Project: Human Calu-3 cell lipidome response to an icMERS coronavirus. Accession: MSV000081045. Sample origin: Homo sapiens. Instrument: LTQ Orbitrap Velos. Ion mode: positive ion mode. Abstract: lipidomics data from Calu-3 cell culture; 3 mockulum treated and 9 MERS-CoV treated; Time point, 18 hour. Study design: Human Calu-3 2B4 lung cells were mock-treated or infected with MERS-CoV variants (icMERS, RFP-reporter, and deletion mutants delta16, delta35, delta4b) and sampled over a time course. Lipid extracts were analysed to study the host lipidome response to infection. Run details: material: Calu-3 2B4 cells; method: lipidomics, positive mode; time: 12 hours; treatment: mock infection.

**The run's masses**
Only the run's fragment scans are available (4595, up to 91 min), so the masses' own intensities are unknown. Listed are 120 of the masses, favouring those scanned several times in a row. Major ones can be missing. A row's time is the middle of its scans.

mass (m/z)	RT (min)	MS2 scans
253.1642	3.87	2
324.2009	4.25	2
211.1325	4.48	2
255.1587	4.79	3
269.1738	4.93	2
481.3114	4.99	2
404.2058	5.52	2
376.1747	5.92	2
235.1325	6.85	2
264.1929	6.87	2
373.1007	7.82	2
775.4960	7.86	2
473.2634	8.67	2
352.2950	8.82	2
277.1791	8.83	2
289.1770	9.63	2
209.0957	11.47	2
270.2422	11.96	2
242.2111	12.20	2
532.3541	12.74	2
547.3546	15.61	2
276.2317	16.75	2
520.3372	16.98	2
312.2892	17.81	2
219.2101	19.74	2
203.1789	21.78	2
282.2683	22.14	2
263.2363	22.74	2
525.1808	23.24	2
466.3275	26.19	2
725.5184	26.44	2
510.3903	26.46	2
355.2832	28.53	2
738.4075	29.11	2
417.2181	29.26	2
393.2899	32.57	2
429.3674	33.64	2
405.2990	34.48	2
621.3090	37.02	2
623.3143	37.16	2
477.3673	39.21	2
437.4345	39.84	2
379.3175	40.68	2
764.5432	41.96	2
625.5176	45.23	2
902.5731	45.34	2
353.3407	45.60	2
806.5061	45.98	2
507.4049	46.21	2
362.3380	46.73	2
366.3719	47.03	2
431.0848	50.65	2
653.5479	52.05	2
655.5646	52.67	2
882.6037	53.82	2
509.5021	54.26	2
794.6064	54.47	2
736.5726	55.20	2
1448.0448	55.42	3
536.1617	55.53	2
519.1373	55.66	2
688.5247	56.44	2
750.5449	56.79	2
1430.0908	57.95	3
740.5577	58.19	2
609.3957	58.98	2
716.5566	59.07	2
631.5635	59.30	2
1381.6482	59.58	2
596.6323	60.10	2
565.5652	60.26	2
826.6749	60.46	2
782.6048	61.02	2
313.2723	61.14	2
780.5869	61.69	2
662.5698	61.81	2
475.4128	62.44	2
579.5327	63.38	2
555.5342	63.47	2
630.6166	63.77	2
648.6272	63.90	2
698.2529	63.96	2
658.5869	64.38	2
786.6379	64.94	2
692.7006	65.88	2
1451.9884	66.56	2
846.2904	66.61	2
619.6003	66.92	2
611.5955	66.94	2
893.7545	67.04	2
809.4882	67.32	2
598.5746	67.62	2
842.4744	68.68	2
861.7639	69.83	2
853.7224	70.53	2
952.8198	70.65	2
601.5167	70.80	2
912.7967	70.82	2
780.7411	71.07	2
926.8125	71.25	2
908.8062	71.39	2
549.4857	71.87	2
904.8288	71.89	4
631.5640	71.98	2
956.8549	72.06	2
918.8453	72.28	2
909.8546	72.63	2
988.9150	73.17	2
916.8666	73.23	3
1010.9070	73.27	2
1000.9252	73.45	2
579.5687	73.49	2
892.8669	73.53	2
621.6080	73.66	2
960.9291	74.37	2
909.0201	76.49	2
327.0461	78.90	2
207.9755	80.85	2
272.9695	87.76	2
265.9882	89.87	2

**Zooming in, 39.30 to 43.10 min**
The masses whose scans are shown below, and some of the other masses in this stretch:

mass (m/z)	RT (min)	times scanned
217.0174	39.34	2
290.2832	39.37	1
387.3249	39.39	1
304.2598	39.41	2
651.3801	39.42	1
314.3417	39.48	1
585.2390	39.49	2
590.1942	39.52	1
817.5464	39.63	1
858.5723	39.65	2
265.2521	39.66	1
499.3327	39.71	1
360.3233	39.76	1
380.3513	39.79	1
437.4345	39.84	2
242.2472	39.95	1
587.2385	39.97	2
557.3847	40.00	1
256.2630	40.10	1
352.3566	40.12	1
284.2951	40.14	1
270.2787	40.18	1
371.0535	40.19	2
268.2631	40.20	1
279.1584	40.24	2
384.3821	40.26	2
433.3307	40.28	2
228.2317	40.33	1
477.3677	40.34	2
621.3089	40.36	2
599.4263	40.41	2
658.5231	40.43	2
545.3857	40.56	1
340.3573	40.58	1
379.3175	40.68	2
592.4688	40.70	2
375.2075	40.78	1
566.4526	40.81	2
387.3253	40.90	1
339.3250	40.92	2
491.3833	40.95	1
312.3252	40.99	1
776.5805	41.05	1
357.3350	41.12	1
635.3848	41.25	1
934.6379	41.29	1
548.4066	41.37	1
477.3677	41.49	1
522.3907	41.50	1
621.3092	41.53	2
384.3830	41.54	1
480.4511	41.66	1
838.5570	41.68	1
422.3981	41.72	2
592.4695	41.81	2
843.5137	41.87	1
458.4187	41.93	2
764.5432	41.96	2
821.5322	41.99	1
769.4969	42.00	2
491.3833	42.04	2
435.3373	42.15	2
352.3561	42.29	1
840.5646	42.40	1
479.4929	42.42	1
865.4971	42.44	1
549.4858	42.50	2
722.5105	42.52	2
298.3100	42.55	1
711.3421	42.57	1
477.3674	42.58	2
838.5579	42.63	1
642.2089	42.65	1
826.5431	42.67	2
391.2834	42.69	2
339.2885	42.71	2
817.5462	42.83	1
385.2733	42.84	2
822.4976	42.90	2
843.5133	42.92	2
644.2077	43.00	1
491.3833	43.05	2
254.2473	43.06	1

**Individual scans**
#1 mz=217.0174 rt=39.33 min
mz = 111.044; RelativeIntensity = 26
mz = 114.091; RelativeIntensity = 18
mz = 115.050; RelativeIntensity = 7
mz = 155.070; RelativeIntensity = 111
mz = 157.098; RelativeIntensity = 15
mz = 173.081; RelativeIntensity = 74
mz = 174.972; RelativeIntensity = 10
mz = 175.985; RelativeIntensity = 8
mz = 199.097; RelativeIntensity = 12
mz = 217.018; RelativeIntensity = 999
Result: No confident formula. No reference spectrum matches.

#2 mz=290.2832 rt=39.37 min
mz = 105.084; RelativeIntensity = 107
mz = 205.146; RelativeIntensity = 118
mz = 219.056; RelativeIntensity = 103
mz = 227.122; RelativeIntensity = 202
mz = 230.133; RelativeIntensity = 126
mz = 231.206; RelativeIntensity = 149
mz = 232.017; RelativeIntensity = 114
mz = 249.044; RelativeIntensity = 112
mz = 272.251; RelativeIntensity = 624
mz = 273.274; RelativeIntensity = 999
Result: Ion formula probably C20H36N+.

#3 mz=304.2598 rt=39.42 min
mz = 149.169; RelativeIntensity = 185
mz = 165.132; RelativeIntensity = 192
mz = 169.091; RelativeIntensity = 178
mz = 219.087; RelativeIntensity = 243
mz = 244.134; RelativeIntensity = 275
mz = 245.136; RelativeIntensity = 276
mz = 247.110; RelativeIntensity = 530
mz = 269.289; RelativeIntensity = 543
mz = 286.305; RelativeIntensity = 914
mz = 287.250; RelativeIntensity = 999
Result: The ion is C18H35NNaO+. This ion alone may not settle the call. Some main peaks are unassigned, so the spectrum may be mixed.

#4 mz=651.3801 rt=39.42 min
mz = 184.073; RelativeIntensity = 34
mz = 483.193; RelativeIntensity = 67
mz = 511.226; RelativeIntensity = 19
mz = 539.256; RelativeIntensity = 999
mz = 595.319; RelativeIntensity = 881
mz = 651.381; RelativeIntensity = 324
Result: Neutral losses: C4H8 to 595.319. Candidate ion formulas, none certain: C39H56O6P+ 0.22. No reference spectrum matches.

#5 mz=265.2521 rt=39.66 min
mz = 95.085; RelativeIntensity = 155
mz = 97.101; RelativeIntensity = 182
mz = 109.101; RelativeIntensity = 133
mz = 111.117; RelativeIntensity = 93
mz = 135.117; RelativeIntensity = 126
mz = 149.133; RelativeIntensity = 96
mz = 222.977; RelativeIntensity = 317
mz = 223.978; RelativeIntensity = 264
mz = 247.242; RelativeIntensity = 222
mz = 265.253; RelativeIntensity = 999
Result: The ion is C18H33O+. (p = 1.00). Class: Fatty Acyls.
Peak formulas, by exact mass:
265.253 = C18H33O+ (precursor)
247.242 = C18H31+ (H2O lost)
149.133 = C11H17+ (C7H16O lost)
135.117 = C10H15+ (C8H18O lost)
111.117 = C8H15+ (C10H18O lost)
109.101 = C8H13+ (C10H20O lost)
97.101 = C7H13+ (C11H20O lost)
95.085 = C7H11+ (C11H22O lost)

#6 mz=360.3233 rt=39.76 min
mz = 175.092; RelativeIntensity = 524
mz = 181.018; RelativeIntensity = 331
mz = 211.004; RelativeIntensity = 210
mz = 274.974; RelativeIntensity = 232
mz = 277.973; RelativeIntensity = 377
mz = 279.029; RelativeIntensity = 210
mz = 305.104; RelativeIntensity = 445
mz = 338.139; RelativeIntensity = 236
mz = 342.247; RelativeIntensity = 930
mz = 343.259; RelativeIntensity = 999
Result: The ion is C22H43NNaO+. This ion alone may not settle the call.

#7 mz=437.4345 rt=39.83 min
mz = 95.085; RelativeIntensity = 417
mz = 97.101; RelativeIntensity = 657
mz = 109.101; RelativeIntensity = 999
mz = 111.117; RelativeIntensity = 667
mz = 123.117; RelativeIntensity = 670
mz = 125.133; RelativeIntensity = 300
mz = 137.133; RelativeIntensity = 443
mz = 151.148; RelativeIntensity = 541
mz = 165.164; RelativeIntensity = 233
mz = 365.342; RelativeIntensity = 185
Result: C29H57O2+; most likely C29H56O2 as [M+H]+. No structure assigned. (p = 0.85).
Peak formulas, by exact mass:
365.342 = C24H45O2+ (C5H12 lost)
165.164 = C12H21+
151.148 = C11H19+
137.133 = C10H17+
125.133 = C9H17+
123.117 = C9H15+
111.117 = C8H15+
109.101 = C8H13+
97.101 = C7H13+
95.085 = C7H11+

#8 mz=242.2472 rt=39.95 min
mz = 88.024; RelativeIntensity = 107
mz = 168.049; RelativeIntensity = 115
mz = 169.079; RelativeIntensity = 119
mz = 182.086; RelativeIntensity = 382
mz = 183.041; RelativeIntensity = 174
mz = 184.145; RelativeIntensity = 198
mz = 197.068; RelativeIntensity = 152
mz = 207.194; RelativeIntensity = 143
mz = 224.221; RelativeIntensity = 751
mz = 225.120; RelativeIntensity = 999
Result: Ion formula probably C15H32NO+. A better scan would help confirm this. Some main peaks are unassigned, so the spectrum may be mixed.

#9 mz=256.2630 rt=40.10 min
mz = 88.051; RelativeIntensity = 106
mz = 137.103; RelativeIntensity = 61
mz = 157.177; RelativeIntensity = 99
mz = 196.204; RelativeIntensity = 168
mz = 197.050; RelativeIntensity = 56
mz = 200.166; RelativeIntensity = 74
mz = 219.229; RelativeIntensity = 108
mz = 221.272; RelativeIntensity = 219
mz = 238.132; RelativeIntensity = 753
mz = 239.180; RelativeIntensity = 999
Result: Ion formula probably C16H34NO+. Some main peaks are unassigned, so the spectrum may be mixed.

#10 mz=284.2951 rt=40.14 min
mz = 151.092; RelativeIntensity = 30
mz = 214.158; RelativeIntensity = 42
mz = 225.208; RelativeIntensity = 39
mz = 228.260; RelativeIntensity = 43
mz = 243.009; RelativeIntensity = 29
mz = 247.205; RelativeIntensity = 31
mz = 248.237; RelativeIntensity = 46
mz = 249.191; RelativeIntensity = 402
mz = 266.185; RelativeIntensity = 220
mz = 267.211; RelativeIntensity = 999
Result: Ion formula probably C18H38NO+. A better scan would help confirm this. Some main peaks are unassigned, so the spectrum may be mixed.

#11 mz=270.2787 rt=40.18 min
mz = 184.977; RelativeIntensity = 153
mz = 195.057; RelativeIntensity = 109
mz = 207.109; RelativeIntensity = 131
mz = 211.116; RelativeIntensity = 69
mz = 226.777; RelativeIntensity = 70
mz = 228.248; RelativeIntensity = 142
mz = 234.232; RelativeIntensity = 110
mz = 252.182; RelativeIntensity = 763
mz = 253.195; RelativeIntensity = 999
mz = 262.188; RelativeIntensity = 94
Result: Ion formula probably C17H36NO+. A better scan would help confirm this. Some main peaks are unassigned, so the spectrum may be mixed.

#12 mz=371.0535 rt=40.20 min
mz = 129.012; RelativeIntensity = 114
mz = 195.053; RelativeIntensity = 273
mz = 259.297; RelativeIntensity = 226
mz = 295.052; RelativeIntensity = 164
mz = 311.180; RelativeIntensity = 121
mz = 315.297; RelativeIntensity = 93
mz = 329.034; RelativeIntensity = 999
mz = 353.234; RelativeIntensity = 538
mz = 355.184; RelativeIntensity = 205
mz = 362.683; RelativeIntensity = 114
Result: Reads as metal adduct ion. A better scan would help confirm this. (p = 0.76)

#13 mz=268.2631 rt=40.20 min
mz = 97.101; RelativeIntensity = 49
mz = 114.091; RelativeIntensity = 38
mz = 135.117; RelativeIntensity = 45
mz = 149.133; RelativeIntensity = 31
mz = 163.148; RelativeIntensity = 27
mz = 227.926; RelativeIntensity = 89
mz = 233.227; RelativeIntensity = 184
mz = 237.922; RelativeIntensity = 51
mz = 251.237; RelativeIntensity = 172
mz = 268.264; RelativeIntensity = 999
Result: A weak lead: FA 17:1 amide, C17H33NO, [M+H]+. (p = 0.56).
Peak formulas, by exact mass:
268.264 = C17H34NO+ (precursor)
251.237 = C17H31O+ (NH3 lost)
233.227 = C17H29+ (H2O + NH3 lost)
135.117 = C10H15+
114.091 = C6H12NO+ (C11H22 lost)
97.101 = C7H13+ (C10H21NO lost)

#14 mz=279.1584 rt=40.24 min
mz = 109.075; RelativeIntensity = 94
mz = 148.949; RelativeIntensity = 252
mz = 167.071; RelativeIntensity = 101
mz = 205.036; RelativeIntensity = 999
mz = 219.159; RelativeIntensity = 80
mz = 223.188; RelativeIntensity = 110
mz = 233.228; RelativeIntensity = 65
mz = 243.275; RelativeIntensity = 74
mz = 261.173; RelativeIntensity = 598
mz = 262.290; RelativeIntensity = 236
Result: Ion formula probably C16H23O4+. Some main peaks are unassigned, so the spectrum may be mixed.

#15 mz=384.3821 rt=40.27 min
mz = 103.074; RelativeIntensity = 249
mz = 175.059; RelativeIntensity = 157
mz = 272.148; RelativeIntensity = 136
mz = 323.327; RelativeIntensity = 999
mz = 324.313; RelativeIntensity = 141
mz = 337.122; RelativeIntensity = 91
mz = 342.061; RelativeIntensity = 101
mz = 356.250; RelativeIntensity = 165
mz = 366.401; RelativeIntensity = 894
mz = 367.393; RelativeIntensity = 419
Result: Ion formula probably C24H50NO2+. Some main peaks are unassigned, so the spectrum may be mixed.

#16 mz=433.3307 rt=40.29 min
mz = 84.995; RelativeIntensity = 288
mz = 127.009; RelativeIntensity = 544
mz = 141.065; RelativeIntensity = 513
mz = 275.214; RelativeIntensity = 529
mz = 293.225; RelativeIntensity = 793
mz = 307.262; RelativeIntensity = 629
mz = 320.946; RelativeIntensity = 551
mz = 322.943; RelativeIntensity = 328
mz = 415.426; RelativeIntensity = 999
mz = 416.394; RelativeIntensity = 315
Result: Ion formula probably C27H45O4+. A better scan would help confirm this. Some main peaks are unassigned, so the spectrum may be mixed.

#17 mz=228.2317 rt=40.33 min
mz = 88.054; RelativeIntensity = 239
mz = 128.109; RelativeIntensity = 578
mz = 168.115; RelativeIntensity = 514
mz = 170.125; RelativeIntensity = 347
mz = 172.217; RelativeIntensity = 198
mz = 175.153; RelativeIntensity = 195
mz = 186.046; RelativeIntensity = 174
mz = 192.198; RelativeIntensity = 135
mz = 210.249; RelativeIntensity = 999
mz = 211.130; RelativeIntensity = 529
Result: Ion formula probably C14H30NO+. Some main peaks are unassigned, so the spectrum may be mixed.

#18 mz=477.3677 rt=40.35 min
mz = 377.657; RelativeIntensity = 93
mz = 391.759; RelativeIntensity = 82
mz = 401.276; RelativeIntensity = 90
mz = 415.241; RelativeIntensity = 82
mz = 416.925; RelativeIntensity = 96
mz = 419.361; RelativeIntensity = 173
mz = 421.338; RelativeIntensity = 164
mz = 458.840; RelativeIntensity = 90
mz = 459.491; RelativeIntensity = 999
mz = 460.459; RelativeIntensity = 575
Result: Ion formula probably C28H49N2O4+. A better scan would help confirm this.

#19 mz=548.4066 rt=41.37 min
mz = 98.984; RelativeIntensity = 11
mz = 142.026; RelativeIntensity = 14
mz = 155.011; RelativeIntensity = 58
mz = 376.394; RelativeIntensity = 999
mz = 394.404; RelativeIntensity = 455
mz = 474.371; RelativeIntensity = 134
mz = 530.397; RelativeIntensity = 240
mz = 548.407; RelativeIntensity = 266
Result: Likely the lipid LPE O-24:2 (C29H58NO6P, [M+H]+). A better scan would help confirm this. (p = 0.73).
Peak formulas, by exact mass:
548.407 = C29H59NO6P+ (precursor)
530.397 = C29H57NO5P+ (H2O lost)
474.371 = C26H53NO4P+ (C3H6O2 lost)
394.404 = C26H52NO+ (C3H7O5P lost)
376.394 = C26H50N+ (C3H9O6P lost)
155.011 = C3H8O5P+

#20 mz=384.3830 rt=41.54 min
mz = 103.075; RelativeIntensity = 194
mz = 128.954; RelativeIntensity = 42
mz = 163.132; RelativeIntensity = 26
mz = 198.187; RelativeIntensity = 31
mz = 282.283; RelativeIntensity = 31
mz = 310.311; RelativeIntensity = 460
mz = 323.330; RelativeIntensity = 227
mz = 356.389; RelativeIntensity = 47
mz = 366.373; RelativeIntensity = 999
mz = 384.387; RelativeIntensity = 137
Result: A weak lead: NAE 22:0, C24H49NO2, [M+H]+. (p = 0.51).
Peak formulas, by exact mass:
384.387 = C24H50NO2+ (precursor)
366.373 = C24H48NO+ (H2O lost)
356.389 = C23H50NO+ (CO lost)
323.330 = C22H43O+ (C2H7NO lost)
310.311 = C20H40NO+ (C4H10O lost)
103.075 = C5H11O2+

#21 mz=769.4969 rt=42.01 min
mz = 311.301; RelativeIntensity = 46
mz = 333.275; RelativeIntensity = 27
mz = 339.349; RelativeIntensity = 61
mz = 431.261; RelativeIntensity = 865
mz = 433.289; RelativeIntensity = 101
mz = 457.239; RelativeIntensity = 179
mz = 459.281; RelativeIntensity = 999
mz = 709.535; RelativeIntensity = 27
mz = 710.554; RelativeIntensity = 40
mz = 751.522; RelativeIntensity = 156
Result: Ion formula probably C40H75NaO10P+. This ion alone may not settle the call.

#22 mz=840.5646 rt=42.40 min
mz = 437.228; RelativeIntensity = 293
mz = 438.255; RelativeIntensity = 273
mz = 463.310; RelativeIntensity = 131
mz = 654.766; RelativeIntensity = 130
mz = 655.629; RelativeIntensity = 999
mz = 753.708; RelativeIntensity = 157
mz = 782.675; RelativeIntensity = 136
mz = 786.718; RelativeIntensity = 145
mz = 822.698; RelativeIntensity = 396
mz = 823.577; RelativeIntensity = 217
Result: Ion formula probably C46H81NO10P+. What was isolated is the M+2 isotope of that ion. (p = 0.52)

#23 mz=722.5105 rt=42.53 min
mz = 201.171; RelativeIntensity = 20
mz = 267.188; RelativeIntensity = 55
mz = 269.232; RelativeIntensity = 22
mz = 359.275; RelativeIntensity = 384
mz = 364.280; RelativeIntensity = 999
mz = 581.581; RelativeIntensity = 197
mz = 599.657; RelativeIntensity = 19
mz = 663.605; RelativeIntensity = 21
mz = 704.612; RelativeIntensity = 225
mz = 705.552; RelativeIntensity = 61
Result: The ion is C41H73NO7P+. A better scan would help confirm this.

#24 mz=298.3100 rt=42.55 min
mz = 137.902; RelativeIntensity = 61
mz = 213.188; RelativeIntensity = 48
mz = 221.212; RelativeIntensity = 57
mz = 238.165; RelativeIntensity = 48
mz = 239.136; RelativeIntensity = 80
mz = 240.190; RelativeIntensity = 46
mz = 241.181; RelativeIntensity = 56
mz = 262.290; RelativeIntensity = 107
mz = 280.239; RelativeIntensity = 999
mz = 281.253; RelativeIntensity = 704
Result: Ion formula probably C19H40NO+. Some main peaks are unassigned, so the spectrum may be mixed.

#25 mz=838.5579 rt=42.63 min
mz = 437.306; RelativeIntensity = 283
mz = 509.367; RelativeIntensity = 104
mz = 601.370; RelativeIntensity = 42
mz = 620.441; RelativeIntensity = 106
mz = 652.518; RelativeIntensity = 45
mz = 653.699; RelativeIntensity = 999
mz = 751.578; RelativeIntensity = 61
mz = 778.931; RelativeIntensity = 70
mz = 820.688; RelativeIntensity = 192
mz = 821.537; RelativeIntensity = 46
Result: Ion formula probably C46H81NO10P+. A better scan would help confirm this. Some main peaks are unassigned, so the spectrum may be mixed.

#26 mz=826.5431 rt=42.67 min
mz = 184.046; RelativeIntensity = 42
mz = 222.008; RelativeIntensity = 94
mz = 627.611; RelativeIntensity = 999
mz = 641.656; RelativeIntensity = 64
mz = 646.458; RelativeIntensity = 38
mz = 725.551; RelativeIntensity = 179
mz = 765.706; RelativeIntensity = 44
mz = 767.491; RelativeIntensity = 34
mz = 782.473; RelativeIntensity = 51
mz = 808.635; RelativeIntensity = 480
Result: Ion formula probably C41H81NO13P+. This ion alone may not settle the call.

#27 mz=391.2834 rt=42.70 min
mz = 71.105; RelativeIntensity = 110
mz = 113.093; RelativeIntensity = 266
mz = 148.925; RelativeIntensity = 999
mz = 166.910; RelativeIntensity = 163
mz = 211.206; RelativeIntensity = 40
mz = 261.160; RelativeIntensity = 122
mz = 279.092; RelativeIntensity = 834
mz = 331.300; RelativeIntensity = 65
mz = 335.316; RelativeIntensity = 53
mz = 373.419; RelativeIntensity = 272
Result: Ion formula probably C24H39O4+. Some main peaks are unassigned, so the spectrum may be mixed.

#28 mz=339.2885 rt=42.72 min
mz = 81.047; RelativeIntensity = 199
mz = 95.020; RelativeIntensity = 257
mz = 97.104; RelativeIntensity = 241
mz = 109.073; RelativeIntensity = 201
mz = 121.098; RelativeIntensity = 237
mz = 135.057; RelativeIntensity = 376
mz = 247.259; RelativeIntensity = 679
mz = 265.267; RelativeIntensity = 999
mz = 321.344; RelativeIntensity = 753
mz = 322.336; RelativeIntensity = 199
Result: Ion formula probably C21H39O3+. Some main peaks are unassigned, so the spectrum may be mixed.

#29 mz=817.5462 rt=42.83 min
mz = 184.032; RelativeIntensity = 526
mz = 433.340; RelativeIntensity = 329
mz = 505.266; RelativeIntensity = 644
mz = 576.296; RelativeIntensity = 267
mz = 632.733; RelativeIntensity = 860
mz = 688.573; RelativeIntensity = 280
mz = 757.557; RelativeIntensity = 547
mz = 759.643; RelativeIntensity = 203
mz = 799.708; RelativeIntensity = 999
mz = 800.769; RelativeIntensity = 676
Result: Ion formula probably C46H78N2O8P+. A better scan would help confirm this.

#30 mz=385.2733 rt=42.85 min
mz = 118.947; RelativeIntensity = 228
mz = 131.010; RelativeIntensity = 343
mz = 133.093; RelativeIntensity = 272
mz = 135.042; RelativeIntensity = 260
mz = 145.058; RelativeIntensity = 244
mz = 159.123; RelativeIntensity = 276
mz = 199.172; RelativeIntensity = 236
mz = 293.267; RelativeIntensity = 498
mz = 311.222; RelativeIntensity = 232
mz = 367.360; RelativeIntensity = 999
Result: The ion is C25H37O3+. A better scan would help confirm this. Some main peaks are unassigned, so the spectrum may be mixed.

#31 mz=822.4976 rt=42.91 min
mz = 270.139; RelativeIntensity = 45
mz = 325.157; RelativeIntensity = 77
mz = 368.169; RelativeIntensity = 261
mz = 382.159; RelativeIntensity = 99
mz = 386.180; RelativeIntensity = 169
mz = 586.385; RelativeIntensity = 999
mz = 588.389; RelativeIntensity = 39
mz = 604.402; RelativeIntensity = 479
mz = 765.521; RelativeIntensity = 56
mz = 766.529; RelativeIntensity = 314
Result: C48H69N3NaO7+; most likely C48H69N3O7 as [M+Na]+. No structure assigned. A better scan would help confirm this. (p = 0.83).
Ranked candidates for C48H69N3O7 [M+Na]+:
CC(C)(C)c1cc(Cn2c(=O)n(Cc3cc(C(C)(C)C)c(O)c(C(C)(C)C)c3)c(=O)n(Cc3cc(C(C)(C)C)c(O)c(C(C)(C)CO)c3)c2=O)cc(C(C)(C)C)c1O (in silico): 5%
CC(C)(C)c1cc(Cn2c(=O)n(Cc3cc(C(C)(C)C)c(O)c(C(C)(C)C)c3)c(=O)n(C(O)c3cc(C(C)(C)C)c(O)c(C(C)(C)C)c3)c2=O)cc(C(C)(C)C)c1O (in silico): 3%
CC(C)(C)c1cc(Cn2c(=O)n(Cc3cc(C(C)(C)C)c(O)c(C(C)(C)C)c3)c(=O)n(Cc3cc(C(C)(C)C)c(O)c(C(C)(C)C)c3O)c2=O)cc(C(C)(C)C)c1O (in silico): 3%
none of these: 89%
Peak formulas, by exact mass:
604.402 = C38H54NO5+
386.180 = C19H27N2NaO5+•
325.157 = C22H22NaO+

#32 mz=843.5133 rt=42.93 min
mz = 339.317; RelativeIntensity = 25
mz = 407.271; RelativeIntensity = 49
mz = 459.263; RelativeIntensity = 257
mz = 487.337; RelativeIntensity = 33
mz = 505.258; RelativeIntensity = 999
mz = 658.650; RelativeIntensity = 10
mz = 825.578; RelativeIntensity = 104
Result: Ion formula probably C46H77NaO10P+.
Peak formulas, by exact mass:
459.263 = C25H41NaO4P+

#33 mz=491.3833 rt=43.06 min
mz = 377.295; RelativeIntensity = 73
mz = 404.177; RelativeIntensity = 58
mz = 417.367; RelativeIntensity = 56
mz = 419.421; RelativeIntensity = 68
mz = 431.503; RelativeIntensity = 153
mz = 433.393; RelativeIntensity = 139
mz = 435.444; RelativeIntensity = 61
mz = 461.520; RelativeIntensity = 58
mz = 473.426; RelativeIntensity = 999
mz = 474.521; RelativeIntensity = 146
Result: Ion formula probably C29H51N2O4+. A better scan would help confirm this.

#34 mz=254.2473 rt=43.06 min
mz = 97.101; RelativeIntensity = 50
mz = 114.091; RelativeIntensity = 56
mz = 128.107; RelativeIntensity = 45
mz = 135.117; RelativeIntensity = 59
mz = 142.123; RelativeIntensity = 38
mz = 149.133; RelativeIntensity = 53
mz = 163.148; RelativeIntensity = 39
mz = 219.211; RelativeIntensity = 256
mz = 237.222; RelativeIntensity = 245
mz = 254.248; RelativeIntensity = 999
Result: A weak lead: FA 16:1 amide, C16H31NO, [M+H]+. (p = 0.53).
Peak formulas, by exact mass:
254.248 = C16H32NO+ (precursor)
237.222 = C16H29O+ (NH3 lost)
219.211 = C16H27+ (H2O + NH3 lost)
142.123 = C8H16NO+ (C8H16 lost)
135.117 = C10H15+
128.107 = C7H14NO+ (C9H18 lost)
114.091 = C6H12NO+ (C10H20 lost)
97.101 = C7H13+ (C9H19NO lost)

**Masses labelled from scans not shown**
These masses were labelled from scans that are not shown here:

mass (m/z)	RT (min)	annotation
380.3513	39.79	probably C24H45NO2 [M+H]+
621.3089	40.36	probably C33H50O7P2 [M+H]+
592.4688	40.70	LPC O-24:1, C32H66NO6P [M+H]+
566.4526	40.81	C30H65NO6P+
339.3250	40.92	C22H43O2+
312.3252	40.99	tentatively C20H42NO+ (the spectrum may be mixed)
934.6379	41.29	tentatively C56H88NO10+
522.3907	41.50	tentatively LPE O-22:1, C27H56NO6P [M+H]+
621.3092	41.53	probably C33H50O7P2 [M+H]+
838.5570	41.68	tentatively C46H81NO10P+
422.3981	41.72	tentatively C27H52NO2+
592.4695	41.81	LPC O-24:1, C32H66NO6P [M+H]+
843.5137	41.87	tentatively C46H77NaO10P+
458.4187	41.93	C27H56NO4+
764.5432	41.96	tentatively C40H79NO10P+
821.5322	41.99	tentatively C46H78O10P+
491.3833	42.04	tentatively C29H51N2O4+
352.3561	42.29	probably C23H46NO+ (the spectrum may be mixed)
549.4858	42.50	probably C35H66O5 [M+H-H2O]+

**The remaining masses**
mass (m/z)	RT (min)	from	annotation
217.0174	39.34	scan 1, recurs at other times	unassigned (perhaps background, or a peak's tail)
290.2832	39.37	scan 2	tentatively C20H36N+
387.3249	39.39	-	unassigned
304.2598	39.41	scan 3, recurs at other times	probably C18H35NNaO+ (the spectrum may be mixed) (perhaps background, or a peak's tail)
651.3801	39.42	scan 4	unassigned
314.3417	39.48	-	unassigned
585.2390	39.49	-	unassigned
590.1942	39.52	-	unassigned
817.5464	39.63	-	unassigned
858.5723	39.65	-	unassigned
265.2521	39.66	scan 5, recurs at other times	C18H33O+ (perhaps background, or a peak's tail)
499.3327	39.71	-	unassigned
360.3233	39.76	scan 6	probably C22H43NNaO+
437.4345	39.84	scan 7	probably C29H56O2 [M+H]+
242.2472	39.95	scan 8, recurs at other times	tentatively C15H32NO+ (the spectrum may be mixed) (perhaps background, or a peak's tail)
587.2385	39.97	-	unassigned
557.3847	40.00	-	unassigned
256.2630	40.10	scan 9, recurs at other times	tentatively C16H34NO+ (the spectrum may be mixed) (perhaps background, or a peak's tail)
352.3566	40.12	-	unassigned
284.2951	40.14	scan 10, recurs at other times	tentatively C18H38NO+ (the spectrum may be mixed) (perhaps background, or a peak's tail)
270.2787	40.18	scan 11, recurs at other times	tentatively C17H36NO+ (the spectrum may be mixed) (perhaps background, or a peak's tail)
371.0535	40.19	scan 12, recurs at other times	probably a metal adduct ion (perhaps background, or a peak's tail)
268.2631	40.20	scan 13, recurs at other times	tentatively FA 17:1 amide, C17H33NO [M+H]+, usually a lab contaminant (perhaps background, or a peak's tail)
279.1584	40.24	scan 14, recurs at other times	tentatively C16H23O4+ (the spectrum may be mixed) (perhaps background, or a peak's tail)
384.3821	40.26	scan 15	tentatively C24H50NO2+ (the spectrum may be mixed)
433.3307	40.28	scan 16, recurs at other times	tentatively C27H45O4+ (the spectrum may be mixed) (perhaps background, or a peak's tail)
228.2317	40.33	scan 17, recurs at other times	tentatively C14H30NO+ (the spectrum may be mixed) (perhaps background, or a peak's tail)
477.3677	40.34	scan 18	tentatively C28H49N2O4+
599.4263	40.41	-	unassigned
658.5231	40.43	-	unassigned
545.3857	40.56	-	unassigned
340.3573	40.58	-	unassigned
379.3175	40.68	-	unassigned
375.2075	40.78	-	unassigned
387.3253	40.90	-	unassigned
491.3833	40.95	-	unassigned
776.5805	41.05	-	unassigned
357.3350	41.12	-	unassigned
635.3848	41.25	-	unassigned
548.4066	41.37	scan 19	likely LPE O-24:2, C29H58NO6P [M+H]+
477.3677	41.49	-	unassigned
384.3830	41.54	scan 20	tentatively NAE 22:0, C24H49NO2 [M+H]+
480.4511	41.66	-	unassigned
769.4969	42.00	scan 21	tentatively C40H75NaO10P+
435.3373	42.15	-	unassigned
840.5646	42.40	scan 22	perhaps an isotope peak of C46H81NO10P+
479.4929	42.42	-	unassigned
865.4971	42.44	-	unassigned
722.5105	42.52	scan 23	probably C41H73NO7P+
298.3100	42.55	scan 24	tentatively C19H40NO+ (the spectrum may be mixed)
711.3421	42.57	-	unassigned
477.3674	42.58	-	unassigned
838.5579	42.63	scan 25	tentatively C46H81NO10P+ (the spectrum may be mixed)
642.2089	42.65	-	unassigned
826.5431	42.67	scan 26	tentatively C41H81NO13P+
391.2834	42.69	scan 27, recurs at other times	tentatively C24H39O4+ (the spectrum may be mixed) (perhaps background, or a peak's tail)
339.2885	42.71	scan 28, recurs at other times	tentatively C21H39O3+ (the spectrum may be mixed) (perhaps background, or a peak's tail)
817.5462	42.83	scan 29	tentatively C46H78N2O8P+
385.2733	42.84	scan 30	probably C25H37O3+ (the spectrum may be mixed)
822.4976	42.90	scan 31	probably C48H69N3O7 [M+Na]+
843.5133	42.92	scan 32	tentatively C46H77NaO10P+
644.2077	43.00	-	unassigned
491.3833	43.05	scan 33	tentatively C29H51N2O4+
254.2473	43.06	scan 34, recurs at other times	tentatively FA 16:1 amide, C16H31NO [M+H]+ (perhaps background, or a peak's tail)